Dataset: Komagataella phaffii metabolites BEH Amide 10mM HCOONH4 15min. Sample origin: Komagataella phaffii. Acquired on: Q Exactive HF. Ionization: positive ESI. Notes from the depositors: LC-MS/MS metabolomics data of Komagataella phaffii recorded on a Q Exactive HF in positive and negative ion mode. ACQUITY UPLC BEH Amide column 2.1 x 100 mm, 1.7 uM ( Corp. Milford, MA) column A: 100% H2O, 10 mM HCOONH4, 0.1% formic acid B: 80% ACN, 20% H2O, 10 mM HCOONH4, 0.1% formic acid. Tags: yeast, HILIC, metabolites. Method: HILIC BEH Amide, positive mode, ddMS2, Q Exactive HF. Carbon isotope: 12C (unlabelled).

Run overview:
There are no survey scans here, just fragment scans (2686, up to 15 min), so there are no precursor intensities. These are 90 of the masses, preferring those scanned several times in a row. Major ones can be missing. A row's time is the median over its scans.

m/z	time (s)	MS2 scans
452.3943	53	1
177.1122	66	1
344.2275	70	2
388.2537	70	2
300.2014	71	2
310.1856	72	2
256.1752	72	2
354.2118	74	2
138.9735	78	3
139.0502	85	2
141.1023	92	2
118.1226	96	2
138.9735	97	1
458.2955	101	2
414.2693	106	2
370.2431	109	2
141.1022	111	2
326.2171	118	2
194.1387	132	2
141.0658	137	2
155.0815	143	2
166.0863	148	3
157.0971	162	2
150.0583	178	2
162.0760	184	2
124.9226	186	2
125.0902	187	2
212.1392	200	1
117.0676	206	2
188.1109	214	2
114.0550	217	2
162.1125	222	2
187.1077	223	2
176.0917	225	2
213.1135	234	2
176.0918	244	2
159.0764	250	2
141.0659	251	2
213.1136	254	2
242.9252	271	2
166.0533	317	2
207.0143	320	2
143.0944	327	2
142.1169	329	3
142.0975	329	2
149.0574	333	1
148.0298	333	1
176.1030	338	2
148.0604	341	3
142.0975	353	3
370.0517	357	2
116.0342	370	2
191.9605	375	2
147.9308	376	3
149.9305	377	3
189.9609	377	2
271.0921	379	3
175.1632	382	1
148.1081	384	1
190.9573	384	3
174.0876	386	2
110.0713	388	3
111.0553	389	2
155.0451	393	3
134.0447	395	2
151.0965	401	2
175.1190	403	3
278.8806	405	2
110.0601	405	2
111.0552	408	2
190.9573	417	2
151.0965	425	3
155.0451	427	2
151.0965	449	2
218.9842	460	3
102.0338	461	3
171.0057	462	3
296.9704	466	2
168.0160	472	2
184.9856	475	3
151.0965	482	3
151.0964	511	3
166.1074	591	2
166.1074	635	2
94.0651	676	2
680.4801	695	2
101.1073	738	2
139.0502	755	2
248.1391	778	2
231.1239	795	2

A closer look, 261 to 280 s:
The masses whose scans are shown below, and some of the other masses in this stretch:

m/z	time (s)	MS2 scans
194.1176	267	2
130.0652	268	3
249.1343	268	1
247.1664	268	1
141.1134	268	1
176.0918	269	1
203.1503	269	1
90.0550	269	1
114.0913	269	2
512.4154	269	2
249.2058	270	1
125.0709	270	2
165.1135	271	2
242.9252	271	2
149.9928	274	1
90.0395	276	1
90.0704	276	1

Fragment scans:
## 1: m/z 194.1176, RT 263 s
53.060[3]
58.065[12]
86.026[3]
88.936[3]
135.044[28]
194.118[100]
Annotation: Ion C11H16NO2+, likely [M+H]+ of C11H15NO2; structure open. (p = 0.93).
Ranked candidates for C11H15NO2 [M+H]+: 1,3-Benzodioxolylbutanamine, CCC(N)Cc1ccc2c(c1)OCO2, p=26%; something else, p=74%
Peaks: m/z 194.118 C11H16NO2+ (precursor); m/z 135.044 C8H7O2+; m/z 58.065 C3H8N+

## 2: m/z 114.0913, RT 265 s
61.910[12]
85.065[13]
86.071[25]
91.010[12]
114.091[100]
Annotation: Composition C6H12NO+; not identified further.

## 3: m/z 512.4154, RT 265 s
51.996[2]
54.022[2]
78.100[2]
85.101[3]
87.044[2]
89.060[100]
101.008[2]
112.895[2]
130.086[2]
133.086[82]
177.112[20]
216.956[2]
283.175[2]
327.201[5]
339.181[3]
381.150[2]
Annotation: Ion C26H58NO8+, likely [M+NH4]+ of C26H54O8; structure open. (p = 0.96).
Peaks: m/z 327.201 C14H31O8+; m/z 177.112 C8H17O4+; m/z 133.086 C6H13O3+; m/z 89.060 C4H9O2+

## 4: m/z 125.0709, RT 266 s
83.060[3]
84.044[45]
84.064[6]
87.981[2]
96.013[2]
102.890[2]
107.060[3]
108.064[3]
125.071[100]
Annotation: Composition C6H9N2O+; not identified further. (p = 1.00).
Peaks: m/z 125.071 C6H9N2O+ (precursor); m/z 107.060 C6H7N2+; m/z 84.044 C4H6NO+; m/z 83.060 C4H7N2+

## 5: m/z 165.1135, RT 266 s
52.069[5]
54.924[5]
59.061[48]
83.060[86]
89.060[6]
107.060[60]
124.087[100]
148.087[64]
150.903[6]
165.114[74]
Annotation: Composition C8H13N4+; not identified further. (p = 1.00).
Peaks: m/z 165.114 C8H13N4+ (precursor); m/z 148.087 C8H10N3+; m/z 124.087 C6H10N3+; m/z 107.060 C6H7N2+; m/z 83.060 C4H7N2+; m/z 59.061 C2H7N2+

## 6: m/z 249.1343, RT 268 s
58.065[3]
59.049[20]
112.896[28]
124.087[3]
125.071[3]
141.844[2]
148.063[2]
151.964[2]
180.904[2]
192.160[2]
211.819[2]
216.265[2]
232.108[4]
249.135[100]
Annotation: Precursor loses NH3 to 232.108. Low-mass fragments fit 125.071 C6H9N2O+, 124.087 C6H10N3+, 59.049 C3H7O+, 58.065 C3H8N+.

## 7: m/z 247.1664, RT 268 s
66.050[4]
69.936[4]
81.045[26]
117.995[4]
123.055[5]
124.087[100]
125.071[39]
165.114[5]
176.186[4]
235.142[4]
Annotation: Possibly a dimer of the ion at 124.087. Low-mass fragments fit 124.087 C6H10N3+.

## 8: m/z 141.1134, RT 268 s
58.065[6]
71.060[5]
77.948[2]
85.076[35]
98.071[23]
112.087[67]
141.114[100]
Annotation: Methenamine, C6H12N4, [M+H]+, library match (level 2). SMILES C1N2CN3CN1CN(C2)C3.
Peaks: m/z 141.114 C6H13N4+ (precursor); m/z 112.087 C5H10N3+; m/z 98.071 C4H8N3+; m/z 85.076 C4H9N2+; m/z 71.060 C3H7N2+; m/z 58.065 C3H8N+

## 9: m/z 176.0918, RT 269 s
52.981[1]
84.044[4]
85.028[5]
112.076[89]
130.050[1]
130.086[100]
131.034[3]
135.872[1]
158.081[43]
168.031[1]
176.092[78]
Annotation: C7H13NO4, [M+H]+, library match (level 2). SMILES CCNC(CCC(=O)O)C(=O)O.
Peaks: m/z 176.092 C7H14NO4+ (precursor); m/z 158.081 C7H12NO3+; m/z 131.034 C5H7O4+; m/z 130.086 C6H12NO2+; m/z 130.050 C5H8NO3+; m/z 112.076 C6H10NO+; m/z 85.028 C4H5O2+; m/z 84.044 C4H6NO+

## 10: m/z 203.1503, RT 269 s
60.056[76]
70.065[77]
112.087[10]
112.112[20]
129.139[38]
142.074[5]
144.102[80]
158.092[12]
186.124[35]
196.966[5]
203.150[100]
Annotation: Ion C8H19N4O2+, likely [M+H]+ of C8H18N4O2; structure open. (p = 0.85).
Ranked candidates for C8H18N4O2 [M+H]+: Arginine ethyl ester, CCOC(=O)C(N)CCCNC(=N)N, p=26%; something else, p=74%
Peaks: m/z 203.150 C8H19N4O2+ (precursor); m/z 186.124 C8H16N3O2+; m/z 158.092 C6H12N3O2+; m/z 144.102 C7H14NO2+; m/z 129.139 C7H17N2+; m/z 112.112 C7H14N+; m/z 112.087 C5H10N3+; m/z 70.065 C4H8N+

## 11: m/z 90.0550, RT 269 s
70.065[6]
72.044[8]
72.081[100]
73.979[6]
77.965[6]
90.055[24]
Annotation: Composition C3H8NO2+; not identified further. Some main peaks are unassigned, so the spectrum may be mixed.

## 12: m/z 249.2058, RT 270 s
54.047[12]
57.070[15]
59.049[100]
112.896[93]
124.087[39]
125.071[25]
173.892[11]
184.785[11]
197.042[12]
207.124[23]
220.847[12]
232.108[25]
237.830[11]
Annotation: Low-mass fragments fit 124.087 C6H10N3+, 59.049 C3H7O+, 57.070 C4H9+.

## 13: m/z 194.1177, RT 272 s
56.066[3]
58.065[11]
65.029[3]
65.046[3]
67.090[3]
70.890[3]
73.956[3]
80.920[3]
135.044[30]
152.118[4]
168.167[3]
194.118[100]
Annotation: Ion C11H16NO2+, likely [M+H]+ of C11H15NO2; structure open. (p = 0.92).
Ranked candidates for C11H15NO2 [M+H]+: 1,3-Benzodioxolylbutanamine, CCC(N)Cc1ccc2c(c1)OCO2, p=12%; something else, p=88%
Peaks: m/z 194.118 C11H16NO2+ (precursor); m/z 135.044 C8H7O2+; m/z 58.065 C3H8N+

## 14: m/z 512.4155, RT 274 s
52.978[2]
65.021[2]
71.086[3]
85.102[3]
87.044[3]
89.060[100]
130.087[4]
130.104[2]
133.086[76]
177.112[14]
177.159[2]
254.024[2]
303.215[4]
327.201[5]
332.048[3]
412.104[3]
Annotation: Ion C26H58NO8+, likely [M+NH4]+ of C26H54O8; structure open. (p = 0.95).
Peaks: m/z 327.201 C14H31O8+; m/z 177.112 C8H17O4+; m/z 133.086 C6H13O3+; m/z 89.060 C4H9O2+

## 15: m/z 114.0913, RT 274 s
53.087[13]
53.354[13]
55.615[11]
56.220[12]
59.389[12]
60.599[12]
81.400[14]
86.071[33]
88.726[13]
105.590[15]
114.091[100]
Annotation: Composition C6H12NO+; not identified further. A better scan would help confirm this.

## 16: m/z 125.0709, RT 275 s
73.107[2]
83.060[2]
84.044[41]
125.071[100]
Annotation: Composition C6H9N2O+; not identified further. (p = 0.99).
Peaks: m/z 125.071 C6H9N2O+ (precursor); m/z 84.044 C4H6NO+; m/z 83.060 C4H7N2+

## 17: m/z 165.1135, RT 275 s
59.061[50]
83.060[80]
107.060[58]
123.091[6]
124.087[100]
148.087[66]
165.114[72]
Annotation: Composition C8H13N4+; not identified further. (p = 1.00).
Peaks: m/z 165.114 C8H13N4+ (precursor); m/z 148.087 C8H10N3+; m/z 124.087 C6H10N3+; m/z 123.091 C7H11N2+; m/z 107.060 C6H7N2+; m/z 83.060 C4H7N2+; m/z 59.061 C2H7N2+

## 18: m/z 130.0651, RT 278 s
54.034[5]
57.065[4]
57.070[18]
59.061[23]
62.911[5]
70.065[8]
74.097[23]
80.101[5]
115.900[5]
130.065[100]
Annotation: Tentative composition C9H8N+.

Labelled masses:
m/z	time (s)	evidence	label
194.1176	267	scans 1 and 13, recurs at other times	probably C11H15NO2 [M+H]+ (perhaps background, or a peak's tail)
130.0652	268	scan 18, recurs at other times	tentatively C9H8N+ (perhaps background, or a peak's tail)
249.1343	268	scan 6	not assigned
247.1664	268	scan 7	not assigned
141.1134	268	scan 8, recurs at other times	putatively Methenamine, C6H12N4 [M+H]+, usually a lab contaminant (perhaps background, or a peak's tail)
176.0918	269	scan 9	putatively CCNC(CCC(=O)O)C(=O)O, C7H13NO4 [M+H]+
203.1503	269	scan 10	probably C8H18N4O2 [M+H]+
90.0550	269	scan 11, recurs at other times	probably C3H8NO2+ (the spectrum may be mixed) (perhaps background, or a peak's tail)
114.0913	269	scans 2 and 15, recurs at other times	probably C6H12NO+ (perhaps background, or a peak's tail)
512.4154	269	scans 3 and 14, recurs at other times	probably C26H54O8 [M+NH4]+ (perhaps background, or a peak's tail)
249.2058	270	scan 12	not assigned
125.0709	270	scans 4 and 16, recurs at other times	C6H9N2O+ (perhaps background, or a peak's tail)
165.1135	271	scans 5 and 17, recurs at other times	C8H13N4+ (perhaps background, or a peak's tail)
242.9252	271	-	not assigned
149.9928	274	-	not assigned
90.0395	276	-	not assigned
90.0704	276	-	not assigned